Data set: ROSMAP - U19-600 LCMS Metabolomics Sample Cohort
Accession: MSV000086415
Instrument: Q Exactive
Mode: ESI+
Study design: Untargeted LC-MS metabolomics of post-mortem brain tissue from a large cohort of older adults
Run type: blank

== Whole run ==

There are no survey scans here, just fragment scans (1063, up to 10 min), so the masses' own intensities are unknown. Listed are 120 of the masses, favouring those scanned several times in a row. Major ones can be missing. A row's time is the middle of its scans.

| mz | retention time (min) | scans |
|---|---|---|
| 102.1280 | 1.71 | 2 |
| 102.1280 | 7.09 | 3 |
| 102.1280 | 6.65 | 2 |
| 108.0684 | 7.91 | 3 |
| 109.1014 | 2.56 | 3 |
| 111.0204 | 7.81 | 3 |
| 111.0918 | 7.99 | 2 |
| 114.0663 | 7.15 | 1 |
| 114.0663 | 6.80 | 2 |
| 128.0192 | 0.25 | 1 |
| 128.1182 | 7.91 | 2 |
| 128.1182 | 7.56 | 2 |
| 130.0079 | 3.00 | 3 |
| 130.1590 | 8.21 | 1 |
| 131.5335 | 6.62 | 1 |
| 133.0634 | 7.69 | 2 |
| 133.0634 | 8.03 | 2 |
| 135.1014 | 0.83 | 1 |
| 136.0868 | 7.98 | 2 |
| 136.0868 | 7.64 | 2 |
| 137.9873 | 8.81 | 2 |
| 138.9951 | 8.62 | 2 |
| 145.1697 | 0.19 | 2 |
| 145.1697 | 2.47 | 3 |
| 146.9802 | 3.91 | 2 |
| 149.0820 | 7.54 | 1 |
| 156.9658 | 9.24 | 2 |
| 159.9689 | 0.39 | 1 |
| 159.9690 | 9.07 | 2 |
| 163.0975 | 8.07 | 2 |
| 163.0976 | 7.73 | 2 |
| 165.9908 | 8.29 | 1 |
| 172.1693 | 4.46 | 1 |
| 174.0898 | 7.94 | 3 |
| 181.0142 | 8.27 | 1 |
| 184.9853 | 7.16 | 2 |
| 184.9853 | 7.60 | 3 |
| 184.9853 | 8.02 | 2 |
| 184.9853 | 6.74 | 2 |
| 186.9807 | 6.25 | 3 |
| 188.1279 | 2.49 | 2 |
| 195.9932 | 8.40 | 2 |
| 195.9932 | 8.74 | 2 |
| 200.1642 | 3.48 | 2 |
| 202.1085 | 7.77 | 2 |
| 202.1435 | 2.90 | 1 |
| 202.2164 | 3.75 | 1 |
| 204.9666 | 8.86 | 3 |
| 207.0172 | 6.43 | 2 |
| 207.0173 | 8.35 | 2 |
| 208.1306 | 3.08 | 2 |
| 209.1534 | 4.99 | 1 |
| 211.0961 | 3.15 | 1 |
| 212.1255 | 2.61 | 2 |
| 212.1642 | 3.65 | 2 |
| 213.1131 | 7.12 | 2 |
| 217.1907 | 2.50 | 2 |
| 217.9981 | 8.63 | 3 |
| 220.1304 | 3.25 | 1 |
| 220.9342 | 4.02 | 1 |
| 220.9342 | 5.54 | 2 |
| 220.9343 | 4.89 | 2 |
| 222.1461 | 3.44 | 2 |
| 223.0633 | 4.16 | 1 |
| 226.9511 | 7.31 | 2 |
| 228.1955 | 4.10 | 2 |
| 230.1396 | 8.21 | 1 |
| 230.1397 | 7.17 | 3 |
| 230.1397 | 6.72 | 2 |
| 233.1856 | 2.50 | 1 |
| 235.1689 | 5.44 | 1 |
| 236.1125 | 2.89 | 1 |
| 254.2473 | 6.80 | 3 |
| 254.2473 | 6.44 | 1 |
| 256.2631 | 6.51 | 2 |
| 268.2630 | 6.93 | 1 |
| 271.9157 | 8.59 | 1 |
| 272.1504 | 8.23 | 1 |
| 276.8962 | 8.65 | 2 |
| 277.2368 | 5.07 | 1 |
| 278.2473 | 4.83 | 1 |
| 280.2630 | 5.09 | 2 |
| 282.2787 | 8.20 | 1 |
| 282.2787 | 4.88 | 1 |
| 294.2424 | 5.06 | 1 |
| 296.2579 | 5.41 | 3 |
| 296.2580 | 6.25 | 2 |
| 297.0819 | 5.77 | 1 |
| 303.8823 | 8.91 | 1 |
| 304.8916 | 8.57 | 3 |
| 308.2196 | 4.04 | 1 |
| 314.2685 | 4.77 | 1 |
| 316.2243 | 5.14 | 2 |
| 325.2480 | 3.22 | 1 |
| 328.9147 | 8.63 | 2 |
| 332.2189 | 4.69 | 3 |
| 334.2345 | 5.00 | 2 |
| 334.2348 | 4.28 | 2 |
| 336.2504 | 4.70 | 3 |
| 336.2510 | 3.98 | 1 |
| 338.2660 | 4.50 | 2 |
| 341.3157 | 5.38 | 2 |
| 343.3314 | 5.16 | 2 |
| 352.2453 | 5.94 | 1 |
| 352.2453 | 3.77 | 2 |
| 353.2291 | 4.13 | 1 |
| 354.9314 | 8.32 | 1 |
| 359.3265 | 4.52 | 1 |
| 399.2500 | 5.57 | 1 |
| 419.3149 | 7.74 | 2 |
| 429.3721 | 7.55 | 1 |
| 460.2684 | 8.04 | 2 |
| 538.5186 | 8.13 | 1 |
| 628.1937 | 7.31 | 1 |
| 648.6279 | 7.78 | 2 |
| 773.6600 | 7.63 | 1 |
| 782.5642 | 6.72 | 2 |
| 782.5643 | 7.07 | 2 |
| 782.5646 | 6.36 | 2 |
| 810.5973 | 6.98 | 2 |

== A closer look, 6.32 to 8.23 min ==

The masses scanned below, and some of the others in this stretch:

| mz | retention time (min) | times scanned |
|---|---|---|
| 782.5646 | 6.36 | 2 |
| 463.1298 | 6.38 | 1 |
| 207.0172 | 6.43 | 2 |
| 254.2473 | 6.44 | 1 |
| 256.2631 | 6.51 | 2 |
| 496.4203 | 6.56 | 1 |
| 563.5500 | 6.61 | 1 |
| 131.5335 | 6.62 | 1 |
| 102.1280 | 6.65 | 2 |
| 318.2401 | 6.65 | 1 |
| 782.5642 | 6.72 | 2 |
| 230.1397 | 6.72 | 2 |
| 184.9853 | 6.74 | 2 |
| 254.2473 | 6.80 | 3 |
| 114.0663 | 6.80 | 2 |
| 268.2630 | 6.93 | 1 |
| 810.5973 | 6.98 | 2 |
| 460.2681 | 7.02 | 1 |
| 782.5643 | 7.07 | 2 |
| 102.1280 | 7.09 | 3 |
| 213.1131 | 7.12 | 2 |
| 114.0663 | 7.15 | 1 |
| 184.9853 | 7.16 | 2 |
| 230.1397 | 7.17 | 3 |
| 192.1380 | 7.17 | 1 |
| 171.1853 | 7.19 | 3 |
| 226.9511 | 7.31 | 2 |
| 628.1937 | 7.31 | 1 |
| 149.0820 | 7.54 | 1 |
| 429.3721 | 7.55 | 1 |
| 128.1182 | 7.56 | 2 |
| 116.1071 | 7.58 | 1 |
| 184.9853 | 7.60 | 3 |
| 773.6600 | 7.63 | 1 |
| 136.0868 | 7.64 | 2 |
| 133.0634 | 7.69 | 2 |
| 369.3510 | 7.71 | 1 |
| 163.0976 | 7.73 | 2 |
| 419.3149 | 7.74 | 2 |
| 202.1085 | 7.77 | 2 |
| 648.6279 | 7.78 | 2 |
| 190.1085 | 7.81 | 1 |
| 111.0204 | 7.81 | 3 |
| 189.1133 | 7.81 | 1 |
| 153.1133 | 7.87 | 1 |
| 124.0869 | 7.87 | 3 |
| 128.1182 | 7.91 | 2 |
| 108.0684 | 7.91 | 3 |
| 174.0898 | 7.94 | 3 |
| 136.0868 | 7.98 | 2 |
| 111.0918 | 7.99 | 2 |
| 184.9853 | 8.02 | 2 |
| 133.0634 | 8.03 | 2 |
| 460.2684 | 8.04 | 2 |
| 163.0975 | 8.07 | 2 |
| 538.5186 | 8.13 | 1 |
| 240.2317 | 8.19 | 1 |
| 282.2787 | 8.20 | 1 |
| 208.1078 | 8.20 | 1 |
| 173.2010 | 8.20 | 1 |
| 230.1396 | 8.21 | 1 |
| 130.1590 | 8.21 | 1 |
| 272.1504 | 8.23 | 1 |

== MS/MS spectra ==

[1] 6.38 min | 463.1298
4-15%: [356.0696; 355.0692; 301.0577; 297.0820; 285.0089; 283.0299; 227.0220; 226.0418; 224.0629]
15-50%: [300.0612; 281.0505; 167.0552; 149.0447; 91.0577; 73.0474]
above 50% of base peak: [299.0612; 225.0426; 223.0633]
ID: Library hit: CC1CN(c2ccc(OC(F)(F)F)cc2)CC(C)N1S(=O)(=O)c1cccc2c1CC(C(=O)O)C2; C23H25F3N2O5S; [M+H-2H2O]+.
Assigned peaks: 91.0577 = C4H11S+; 281.0505 = C16H11NO2S+•; 297.0820 = C20H10FN2+; 299.0612 = C16H13NO3S+•; 355.0692 = C19H10F3N2O2+

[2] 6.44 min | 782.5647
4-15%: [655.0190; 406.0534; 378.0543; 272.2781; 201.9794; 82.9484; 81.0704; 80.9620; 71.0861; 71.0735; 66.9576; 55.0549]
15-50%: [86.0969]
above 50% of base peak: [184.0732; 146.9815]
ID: Composition C42H82NNaO8P+; not identified further. Estimated probability 0.95. Likely class: Glycerophospholipids.
Assigned peaks: 55.0549 = C4H7+; 71.0861 = C5H11+; 81.0704 = C6H9+; 86.0969 = C5H12N+; 146.9815 = C2H5NaO4P+

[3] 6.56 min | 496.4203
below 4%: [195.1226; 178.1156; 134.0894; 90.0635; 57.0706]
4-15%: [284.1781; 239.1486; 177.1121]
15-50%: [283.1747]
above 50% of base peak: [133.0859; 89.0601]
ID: C26H58NO7+; most likely C26H54O7 as [M+NH4]+. No structure assigned. Estimated probability 0.91. Likely class: Organooxygen compounds.
Assigned peaks: 239.1486 = C10H23O6+; 283.1747 = C12H27O7+

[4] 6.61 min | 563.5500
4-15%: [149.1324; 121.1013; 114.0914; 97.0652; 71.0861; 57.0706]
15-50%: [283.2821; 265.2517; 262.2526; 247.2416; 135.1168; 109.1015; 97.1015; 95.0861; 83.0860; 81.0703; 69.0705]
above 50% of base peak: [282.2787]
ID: Composition C36H71N2O2+; not identified further. Estimated probability 1.00. Likely class: Fatty Acyls.
Assigned peaks: 57.0706 = C4H9+; 69.0705 = C5H9+; 71.0861 = C5H11+; 81.0703 = C6H9+; 83.0860 = C6H11+; 95.0861 = C7H11+; 97.0652 = C6H9O+; 97.1015 = C7H13+; 109.1015 = C8H13+; 114.0914 = C6H12NO+; 121.1013 = C9H13+; 135.1168 = C10H15+; 149.1324 = C11H17+; 247.2416 = C18H31+; 262.2526 = C18H32N+; 282.2787 = C18H36NO+

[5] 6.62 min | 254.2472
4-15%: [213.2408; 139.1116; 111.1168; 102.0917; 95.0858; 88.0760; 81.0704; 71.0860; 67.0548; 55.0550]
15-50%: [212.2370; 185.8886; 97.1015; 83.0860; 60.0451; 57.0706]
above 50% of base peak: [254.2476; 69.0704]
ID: Composition C16H32NO+; not identified further. Estimated probability 1.00.
Assigned peaks: 55.0550 = C4H7+ (C12H25NO lost); 57.0706 = C4H9+ (C12H23NO lost); 60.0451 = C2H6NO+ (C14H26 lost); 67.0548 = C5H7+ (C11H25NO lost); 69.0704 = C5H9+ (C11H23NO lost); 71.0860 = C5H11+ (C11H21NO lost); 81.0704 = C6H9+ (C10H23NO lost); 83.0860 = C6H11+ (C10H21NO lost); 88.0760 = C4H10NO+ (C12H22 lost); 95.0858 = C7H11+ (C9H21NO lost); 97.1015 = C7H13+ (C9H19NO lost); 102.0917 = C5H12NO+ (C11H20 lost); 111.1168 = C8H15+ (C8H17NO lost); 139.1116 = C9H15O+ (C7H17N lost); 212.2370 = C14H30N+ (C2H2O lost); 254.2476 = precursor
Chance of each structure: N-[(Z)-tetradec-9-enyl]acetamide, CCCCC=CCCCCCCCCNC(C)=O as [M+H]+: 12%; N-(3-hydroxytetradecan-2-yl)acetamide, CCCCCCCCCCCC(O)C(C)NC(C)=O as [M+H-H2O]+: 7%; not listed: 81%

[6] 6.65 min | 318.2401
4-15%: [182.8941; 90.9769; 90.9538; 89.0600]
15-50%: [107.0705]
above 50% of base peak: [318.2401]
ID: Composition C18H33NNaO2+; not identified further. Another ion of the same compound would help confirm this. Estimated probability 0.95.

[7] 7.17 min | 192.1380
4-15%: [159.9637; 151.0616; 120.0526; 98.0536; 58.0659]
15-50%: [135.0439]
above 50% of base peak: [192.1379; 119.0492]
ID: C12H17NO, seen as [M+H]+; assigned to DEET, CCN(CC)C(=O)c1cccc(C)c1. Estimated probability 0.90. Likely class: Benzene and substituted derivatives.
Assigned peaks: 58.0659 = C3H8N+ (C9H10O lost); 119.0492 = C8H7O+ (piece *C(=O)c1cccc(C)c1); 192.1379 = precursor
Chance of each structure for C12H17NO [M+H]+: DEET, CCN(CC)C(=O)c1cccc(C)c1: 90%; N,N-diethyl-4-methylbenzamide, CCN(CC)C(=O)c1ccc(C)cc1: 3%; not listed: 7%

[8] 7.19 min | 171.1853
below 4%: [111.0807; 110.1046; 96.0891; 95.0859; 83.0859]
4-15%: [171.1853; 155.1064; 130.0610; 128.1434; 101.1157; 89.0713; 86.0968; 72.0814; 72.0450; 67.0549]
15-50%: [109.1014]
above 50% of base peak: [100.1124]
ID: C10H23N2+; most likely C10H22N2 as [M+H]+. No structure assigned. Estimated probability 0.91.
Assigned peaks: 67.0549 = C5H7+; 72.0814 = C4H10N+ (C6H13N lost); 86.0968 = C5H12N+ (C5H11N lost); 100.1124 = C6H14N+ (C4H9N lost); 128.1434 = C8H18N+ (C2H5N lost); 171.1853 = precursor

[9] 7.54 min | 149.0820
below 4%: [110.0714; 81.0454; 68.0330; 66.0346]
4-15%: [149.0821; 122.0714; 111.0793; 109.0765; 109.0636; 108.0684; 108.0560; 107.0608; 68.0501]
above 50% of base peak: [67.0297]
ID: Composition C7H9N4+; not identified further. Estimated probability 1.00.
Assigned peaks: 67.0297 = C3H3N2+ (C4H6N2 lost); 68.0501 = C4H6N+ (C3H3N3 lost); 107.0608 = C6H7N2+ (CH2N2 lost); 108.0560 = C5H6N3+ (C2H3N lost); 108.0684 = C6H8N2+•; 109.0765 = C6H9N2+ (CN2 lost); 122.0714 = C6H8N3+ (HCN lost); 149.0821 = precursor

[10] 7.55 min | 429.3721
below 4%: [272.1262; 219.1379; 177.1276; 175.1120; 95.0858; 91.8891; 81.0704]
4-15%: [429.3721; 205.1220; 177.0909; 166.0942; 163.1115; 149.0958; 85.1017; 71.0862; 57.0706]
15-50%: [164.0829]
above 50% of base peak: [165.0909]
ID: Composition C29H49O2+; not identified further. Estimated probability 0.98. Likely class: Prenol lipids.
Assigned peaks: 57.0706 = C4H9+; 71.0862 = C5H11+; 85.1017 = C6H13+; 149.0958 = C10H13O+; 163.1115 = C11H15O+; 164.0829 = C10H12O2+•; 165.0909 = C10H13O2+; 177.0909 = C11H13O2+; 205.1220 = C13H17O2+; 429.3721 = precursor
Chance of each structure for C29H48O2 [M+H]+: Cc1c(C)c2c(c(C)c1O)CCC(C)(C=CCC(C)CCCC(C)CCCC(C)C)O2: 26%; not listed: 74%

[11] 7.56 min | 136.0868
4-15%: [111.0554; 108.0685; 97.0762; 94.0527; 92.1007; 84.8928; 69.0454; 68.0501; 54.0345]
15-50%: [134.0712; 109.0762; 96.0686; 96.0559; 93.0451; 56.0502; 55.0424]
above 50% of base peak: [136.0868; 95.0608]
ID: Composition C7H10N3+; not identified further. Estimated probability 0.94.
Assigned peaks: 54.0345 = C3H4N+ (C4H6N2 lost); 56.0502 = C3H6N+ (C4H4N2 lost); 68.0501 = C4H6N+ (C3H4N2 lost); 69.0454 = C3H5N2+ (C4H5N lost); 93.0451 = C5H5N2+ (C2H5N lost); 94.0527 = C5H6N2+•; 95.0608 = C5H7N2+ (C2H3N lost); 96.0559 = C4H6N3+ (C3H4 lost); 97.0762 = C5H9N2+ (C2HN lost); 108.0685 = C6H8N2+•; 109.0762 = C6H9N2+ (HCN lost); 136.0868 = precursor

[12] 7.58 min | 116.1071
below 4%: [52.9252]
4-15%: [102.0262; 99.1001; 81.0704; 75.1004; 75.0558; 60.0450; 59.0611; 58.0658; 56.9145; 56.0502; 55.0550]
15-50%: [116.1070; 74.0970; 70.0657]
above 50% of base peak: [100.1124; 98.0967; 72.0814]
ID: Composition C6H14NO+; not identified further. Estimated probability 1.00. Likely class: Organooxygen compounds.
Assigned peaks: 55.0550 = C4H7+ (C2H7NO lost); 56.0502 = C3H6N+ (C3H8O lost); 58.0658 = C3H8N+ (C3H6O lost); 60.0450 = C2H6NO+ (C4H8 lost); 70.0657 = C4H8N+ (C2H6O lost); 72.0814 = C4H10N+ (C2H4O lost); 74.0970 = C4H12N+ (C2H2O lost); 81.0704 = C6H9+ (H2O + NH3 lost); 98.0967 = C6H12N+ (H2O lost); 116.1070 = precursor

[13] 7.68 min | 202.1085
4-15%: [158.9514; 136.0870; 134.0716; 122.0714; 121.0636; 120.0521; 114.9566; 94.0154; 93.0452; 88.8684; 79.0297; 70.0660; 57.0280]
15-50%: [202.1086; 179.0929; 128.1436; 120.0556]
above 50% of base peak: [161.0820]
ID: Composition C10H12N5+; not identified further. Estimated probability 0.98.
Assigned peaks: 70.0660 = C4H8N+ (C6H4N4 lost); 79.0297 = C4H3N2+ (C6H9N3 lost); 93.0452 = C5H5N2+ (C5H7N3 lost); 120.0556 = C6H6N3+ (C4H6N2 lost); 122.0714 = C6H8N3+ (C4H4N2 lost); 134.0716 = C7H8N3+ (C3H4N2 lost); 136.0870 = C7H10N3+ (C3H2N2 lost); 161.0820 = C8H9N4+ (C2H3N lost); 202.1086 = precursor

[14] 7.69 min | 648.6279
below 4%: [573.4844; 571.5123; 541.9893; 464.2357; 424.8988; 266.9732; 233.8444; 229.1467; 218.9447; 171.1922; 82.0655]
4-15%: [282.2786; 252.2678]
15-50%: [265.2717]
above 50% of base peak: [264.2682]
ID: Level 3: Cer 18:1;O2/24:1 | C42H81NO3 | [M+H]+. Double-bond positions are not determined.
Assigned peaks: 264.2682 = C18H34N+; 282.2786 = C18H36NO+

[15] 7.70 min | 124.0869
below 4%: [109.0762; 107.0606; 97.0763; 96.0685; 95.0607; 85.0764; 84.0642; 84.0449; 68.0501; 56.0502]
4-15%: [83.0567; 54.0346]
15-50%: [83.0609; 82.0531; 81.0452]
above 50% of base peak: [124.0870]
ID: Composition C6H10N3+; not identified further. Estimated probability 1.00.
Assigned peaks: 54.0346 = C3H4N+ (C3H6N2 lost); 56.0502 = C3H6N+ (C3H4N2 lost); 68.0501 = C4H6N+ (C2H4N2 lost); 81.0452 = C4H5N2+ (C2H5N lost); 83.0609 = C4H7N2+ (C2H3N lost); 95.0607 = C5H7N2+ (CH3N lost); 97.0763 = C5H9N2+ (HCN lost); 107.0606 = C6H7N2+ (NH3 lost); 124.0870 = precursor

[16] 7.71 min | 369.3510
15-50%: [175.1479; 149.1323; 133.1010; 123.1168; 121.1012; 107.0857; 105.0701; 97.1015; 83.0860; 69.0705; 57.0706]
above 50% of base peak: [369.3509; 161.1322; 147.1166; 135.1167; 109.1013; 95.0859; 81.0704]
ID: Composition C27H45+; not identified further. Estimated probability 1.00. Likely class: Steroids and steroid derivatives.
Assigned peaks: 57.0706 = C4H9+; 69.0705 = C5H9+; 81.0704 = C6H9+; 83.0860 = C6H11+; 95.0859 = C7H11+; 97.1015 = C7H13+; 105.0701 = C8H9+; 107.0857 = C8H11+; 109.1013 = C8H13+; 121.1012 = C9H13+; 123.1168 = C9H15+; 133.1010 = C10H13+; 135.1167 = C10H15+; 147.1166 = C11H15+; 149.1323 = C11H17+; 161.1322 = C12H17+; 175.1479 = C13H19+ (C14H26 lost); 369.3509 = precursor

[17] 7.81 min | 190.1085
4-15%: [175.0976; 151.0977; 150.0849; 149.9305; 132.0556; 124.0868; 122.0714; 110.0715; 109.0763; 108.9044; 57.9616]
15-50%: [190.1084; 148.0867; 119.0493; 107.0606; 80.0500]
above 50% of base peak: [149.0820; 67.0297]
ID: Composition C9H12N5+; not identified further. Estimated probability 0.99.
Assigned peaks: 67.0297 = C3H3N2+ (C6H9N3 lost); 80.0500 = C5H6N+ (C4H6N4 lost); 107.0606 = C6H7N2+ (C3H5N3 lost); 109.0763 = C6H9N2+ (C3H3N3 lost); 110.0715 = C5H8N3+ (C4H4N2 lost); 122.0714 = C6H8N3+ (C3H4N2 lost); 124.0868 = C6H10N3+ (C3H2N2 lost); 132.0556 = C7H6N3+ (C2H6N2 lost); 148.0867 = C8H10N3+ (CH2N2 lost); 149.0820 = C7H9N4+ (C2H3N lost); 151.0977 = C7H11N4+ (C2HN lost); 190.1084 = precursor

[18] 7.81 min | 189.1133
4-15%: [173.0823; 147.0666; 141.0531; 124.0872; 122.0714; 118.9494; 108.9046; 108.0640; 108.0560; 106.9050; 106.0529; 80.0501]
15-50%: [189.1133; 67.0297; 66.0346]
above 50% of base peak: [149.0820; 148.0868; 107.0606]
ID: Tentative composition C10H13N4+. Estimated probability 0.69.
Assigned peaks: 66.0346 = C4H4N+ (C6H9N3 lost); 67.0297 = C3H3N2+ (C7H10N2 lost); 80.0501 = C5H6N+ (C5H7N3 lost); 107.0606 = C6H7N2+ (C4H6N2 lost); 108.0560 = C5H6N3+ (C5H7N lost); 122.0714 = C6H8N3+ (C4H5N lost); 124.0872 = C6H10N3+ (C4H3N lost); 147.0666 = C7H7N4+ (C3H6 lost); 148.0868 = C8H10N3+ (C2H3N lost); 149.0820 = C7H9N4+ (C3H4 lost); 173.0823 = C9H9N4+ (CH4 lost); 189.1133 = precursor

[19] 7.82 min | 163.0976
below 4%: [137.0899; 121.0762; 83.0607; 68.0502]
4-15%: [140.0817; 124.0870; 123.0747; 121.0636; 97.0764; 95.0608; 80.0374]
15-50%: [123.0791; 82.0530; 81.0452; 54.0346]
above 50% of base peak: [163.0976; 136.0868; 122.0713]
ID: Composition C8H11N4+; not identified further. Estimated probability 1.00.
Assigned peaks: 54.0346 = C3H4N+ (C5H7N3 lost); 81.0452 = C4H5N2+ (C4H6N2 lost); 95.0608 = C5H7N2+ (C3H4N2 lost); 97.0764 = C5H9N2+ (C3H2N2 lost); 122.0713 = C6H8N3+ (C2H3N lost); 123.0791 = C6H9N3+•; 124.0870 = C6H10N3+ (C2HN lost); 136.0868 = C7H10N3+ (HCN lost); 163.0976 = precursor

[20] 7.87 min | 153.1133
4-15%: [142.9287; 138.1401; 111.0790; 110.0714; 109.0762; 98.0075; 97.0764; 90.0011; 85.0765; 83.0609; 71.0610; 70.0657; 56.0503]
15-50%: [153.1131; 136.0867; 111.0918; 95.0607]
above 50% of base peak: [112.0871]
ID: Tentative composition C7H13N4+. Estimated probability 0.84.
Assigned peaks: 56.0503 = C3H6N+ (C4H7N3 lost); 70.0657 = C4H8N+ (C3H5N3 lost); 71.0610 = C3H7N2+ (C4H6N2 lost); 83.0609 = C4H7N2+ (C3H6N2 lost); 85.0765 = C4H9N2+ (C3H4N2 lost); 95.0607 = C5H7N2+ (C2H6N2 lost); 97.0764 = C5H9N2+ (C2H4N2 lost); 109.0762 = C6H9N2+ (CH4N2 lost); 110.0714 = C5H8N3+ (C2H5N lost); 111.0918 = C6H11N2+ (CH2N2 lost); 112.0871 = C5H10N3+ (C2H3N lost); 136.0867 = C7H10N3+ (NH3 lost); 153.1131 = precursor

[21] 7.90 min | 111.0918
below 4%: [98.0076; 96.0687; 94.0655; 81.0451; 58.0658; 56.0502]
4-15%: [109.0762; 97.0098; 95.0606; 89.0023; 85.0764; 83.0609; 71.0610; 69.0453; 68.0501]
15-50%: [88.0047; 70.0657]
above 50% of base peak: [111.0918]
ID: Composition C6H11N2+; not identified further. Estimated probability 1.00.
Assigned peaks: 56.0502 = C3H6N+ (C3H5N lost); 58.0658 = C3H8N+ (C3H3N lost); 68.0501 = C4H6N+ (C2H5N lost); 69.0453 = C3H5N2+ (C3H6 lost); 70.0657 = C4H8N+ (C2H3N lost); 71.0610 = C3H7N2+ (C3H4 lost); 81.0451 = C4H5N2+ (C2H6 lost); 83.0609 = C4H7N2+ (C2H4 lost); 85.0764 = C4H9N2+ (C2H2 lost); 94.0655 = C6H8N+ (NH3 lost); 95.0606 = C5H7N2+ (CH4 lost); 111.0918 = precursor

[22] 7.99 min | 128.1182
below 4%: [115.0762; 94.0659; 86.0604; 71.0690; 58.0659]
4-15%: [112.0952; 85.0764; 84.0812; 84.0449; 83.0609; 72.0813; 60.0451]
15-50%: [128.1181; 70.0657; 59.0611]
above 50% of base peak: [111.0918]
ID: Composition C6H14N3+; not identified further. Estimated probability 1.00.
Assigned peaks: 59.0611 = C2H7N2+ (C4H7N lost); 70.0657 = C4H8N+ (C2H6N2 lost); 72.0813 = C4H10N+ (C2H4N2 lost); 83.0609 = C4H7N2+ (C2H7N lost); 84.0812 = C5H10N+ (CH4N2 lost); 85.0764 = C4H9N2+ (C2H5N lost); 111.0918 = C6H11N2+ (NH3 lost); 128.1181 = precursor
Chance of each structure for C6H13N3 [M+H]+: 2-(2-methyl-4,5-dihydroimidazol-1-yl)ethanamine, CC1=NCCN1CCN: 10%; not listed: 90%

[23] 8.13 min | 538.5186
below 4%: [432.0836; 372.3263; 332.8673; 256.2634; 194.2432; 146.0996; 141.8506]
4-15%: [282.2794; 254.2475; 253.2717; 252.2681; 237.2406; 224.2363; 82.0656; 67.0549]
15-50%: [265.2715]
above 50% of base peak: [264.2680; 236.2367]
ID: Level 3: Cer 34:1;O2 | C34H67NO3 | [M+H]+. Sum composition; the individual chains are not resolved.
Assigned peaks: 67.0549 = C5H7+; 82.0656 = C5H8N+; 236.2367 = C16H30N+; 252.2681 = C17H34N+; 254.2475 = C16H32NO+; 264.2680 = C18H34N+; 282.2794 = C18H36NO+

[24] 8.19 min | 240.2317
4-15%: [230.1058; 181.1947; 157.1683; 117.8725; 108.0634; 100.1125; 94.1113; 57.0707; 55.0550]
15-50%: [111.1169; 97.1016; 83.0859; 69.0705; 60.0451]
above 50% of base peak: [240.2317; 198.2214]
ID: Composition C15H30NO+; not identified further. Estimated probability 1.00.
Assigned peaks: 55.0550 = C4H7+ (C11H23NO lost); 57.0707 = C4H9+ (C11H21NO lost); 60.0451 = C2H6NO+ (C13H24 lost); 69.0705 = C5H9+ (C10H21NO lost); 83.0859 = C6H11+ (C9H19NO lost); 97.1016 = C7H13+ (C8H17NO lost); 100.1125 = C6H14N+ (C9H16O lost); 111.1169 = C8H15+ (C7H15NO lost); 181.1947 = C13H25+ (C2H5NO lost); 198.2214 = C13H28N+ (C2H2O lost); 240.2317 = precursor

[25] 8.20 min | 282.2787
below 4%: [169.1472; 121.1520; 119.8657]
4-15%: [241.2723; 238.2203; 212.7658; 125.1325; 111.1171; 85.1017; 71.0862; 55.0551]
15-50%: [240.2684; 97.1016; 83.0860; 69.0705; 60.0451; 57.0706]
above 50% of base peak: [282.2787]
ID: Composition C18H36NO+; not identified further. Estimated probability 1.00.
Assigned peaks: 55.0551 = C4H7+; 57.0706 = C4H9+; 60.0451 = C2H6NO+; 69.0705 = C5H9+; 71.0862 = C5H11+; 83.0860 = C6H11+ (C12H25NO lost); 85.1017 = C6H13+ (C12H23NO lost); 97.1016 = C7H13+ (C11H23NO lost); 111.1171 = C8H15+ (C10H21NO lost); 125.1325 = C9H17+ (C9H19NO lost); 240.2684 = C16H34N+ (C2H2O lost); 282.2787 = precursor
Chance of each structure: N-[(E)-hexadec-2-enyl]acetamide, CCCCCCCCCCCCCC=CCNC(C)=O as [M+H]+: 27%; N-[(2S,3R)-3-hydroxyhexadecan-2-yl]acetamide, CCCCCCCCCCCCCC(O)C(C)NC(C)=O as [M+H-H2O]+: 8%; not listed: 65%

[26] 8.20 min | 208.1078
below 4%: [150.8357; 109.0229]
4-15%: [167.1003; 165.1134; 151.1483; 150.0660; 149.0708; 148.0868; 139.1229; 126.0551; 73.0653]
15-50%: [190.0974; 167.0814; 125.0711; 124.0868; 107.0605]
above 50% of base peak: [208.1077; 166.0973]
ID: Composition C10H14N3O2+; not identified further. Estimated probability 1.00.
Assigned peaks: 73.0653 = C4H9O+ (C6H5N3O lost); 107.0605 = C6H7N2+ (C4H7NO2 lost); 124.0868 = C6H10N3+ (C4H4O2 lost); 125.0711 = C6H9N2O+ (C4H5NO lost); 126.0551 = C6H8NO2+ (C4H6N2 lost); 148.0868 = C8H10N3+ (C2H4O2 lost); 149.0708 = C8H9N2O+ (C2H5NO lost); 150.0660 = C7H8N3O+ (C3H6O lost); 166.0973 = C8H12N3O+ (C2H2O lost); 167.0814 = C8H11N2O2+ (C2H3N lost); 190.0974 = C10H12N3O+ (H2O lost); 208.1077 = precursor

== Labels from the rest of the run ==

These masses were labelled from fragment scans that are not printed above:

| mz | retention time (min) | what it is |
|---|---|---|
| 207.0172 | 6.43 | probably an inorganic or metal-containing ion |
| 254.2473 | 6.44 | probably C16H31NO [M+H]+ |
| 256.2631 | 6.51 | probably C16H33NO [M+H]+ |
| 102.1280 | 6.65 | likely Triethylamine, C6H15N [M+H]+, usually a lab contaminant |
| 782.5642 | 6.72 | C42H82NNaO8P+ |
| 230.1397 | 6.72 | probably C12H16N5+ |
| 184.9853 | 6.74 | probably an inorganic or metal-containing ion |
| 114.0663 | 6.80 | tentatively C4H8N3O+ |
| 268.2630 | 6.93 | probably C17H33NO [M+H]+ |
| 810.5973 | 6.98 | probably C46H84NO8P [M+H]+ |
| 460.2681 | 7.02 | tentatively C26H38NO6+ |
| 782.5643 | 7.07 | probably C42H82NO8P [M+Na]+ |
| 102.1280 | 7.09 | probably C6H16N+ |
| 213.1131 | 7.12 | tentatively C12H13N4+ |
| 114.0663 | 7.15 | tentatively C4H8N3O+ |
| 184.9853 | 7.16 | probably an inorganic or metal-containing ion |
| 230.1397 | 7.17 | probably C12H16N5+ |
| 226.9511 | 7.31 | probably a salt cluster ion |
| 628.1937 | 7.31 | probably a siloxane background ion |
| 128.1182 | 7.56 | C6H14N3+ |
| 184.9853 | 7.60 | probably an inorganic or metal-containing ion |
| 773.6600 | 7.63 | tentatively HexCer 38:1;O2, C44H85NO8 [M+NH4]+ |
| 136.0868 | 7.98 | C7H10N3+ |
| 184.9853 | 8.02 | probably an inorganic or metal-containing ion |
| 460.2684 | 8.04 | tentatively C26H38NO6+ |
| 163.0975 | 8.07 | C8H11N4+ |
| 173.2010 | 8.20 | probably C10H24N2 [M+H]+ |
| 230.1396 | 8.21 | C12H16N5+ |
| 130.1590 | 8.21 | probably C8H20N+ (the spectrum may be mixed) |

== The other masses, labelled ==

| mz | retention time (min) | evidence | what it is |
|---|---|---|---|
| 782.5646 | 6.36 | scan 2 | C42H82NNaO8P+ |
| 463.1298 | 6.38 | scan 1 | putatively CC1CN(c2ccc(OC(F)(F)F)cc2)CC(C)N1S(=O)(=O)c1cccc2c1CC(C(=O)O)C2, C23H25F3N2O5S [M+H-2H2O]+ |
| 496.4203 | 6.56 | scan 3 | probably C26H54O7 [M+NH4]+, in a PEG-type series, so probably a contaminant |
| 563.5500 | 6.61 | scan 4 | C36H71N2O2+ |
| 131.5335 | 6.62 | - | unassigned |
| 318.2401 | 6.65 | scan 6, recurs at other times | probably C18H33NNaO2+ (perhaps background, or a peak's tail) |
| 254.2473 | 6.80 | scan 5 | C16H32NO+ |
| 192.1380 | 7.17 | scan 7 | DEET, C12H17NO [M+H]+ |
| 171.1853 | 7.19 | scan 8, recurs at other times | probably C10H22N2 [M+H]+ (perhaps background, or a peak's tail) |
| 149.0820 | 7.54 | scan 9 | C7H9N4+ |
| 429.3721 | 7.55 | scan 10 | C29H49O2+ |
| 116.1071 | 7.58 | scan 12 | C6H14NO+ |
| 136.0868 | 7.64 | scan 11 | C7H10N3+ |
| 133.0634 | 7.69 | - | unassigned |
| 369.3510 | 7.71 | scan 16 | C27H45+ |
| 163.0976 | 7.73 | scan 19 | C8H11N4+ |
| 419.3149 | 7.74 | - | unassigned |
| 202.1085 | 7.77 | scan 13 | C10H12N5+ |
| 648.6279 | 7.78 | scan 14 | Cer 18:1;O2/24:1, C42H81NO3 [M+H]+ |
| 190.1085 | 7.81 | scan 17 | C9H12N5+ |
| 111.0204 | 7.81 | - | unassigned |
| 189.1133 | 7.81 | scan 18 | tentatively C10H13N4+ |
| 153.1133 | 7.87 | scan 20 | tentatively C7H13N4+ |
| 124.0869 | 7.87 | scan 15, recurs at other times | C6H10N3+ (perhaps background, or a peak's tail) |
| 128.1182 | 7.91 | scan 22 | C6H14N3+ |
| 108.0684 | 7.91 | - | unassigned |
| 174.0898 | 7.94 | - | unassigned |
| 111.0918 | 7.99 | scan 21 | C6H11N2+ |
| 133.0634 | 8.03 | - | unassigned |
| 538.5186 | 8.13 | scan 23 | Cer 34:1;O2, C34H67NO3 [M+H]+ |
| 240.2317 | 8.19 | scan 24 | C15H30NO+ |
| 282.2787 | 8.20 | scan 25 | C18H36NO+ |
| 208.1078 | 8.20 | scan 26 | C10H14N3O2+ |
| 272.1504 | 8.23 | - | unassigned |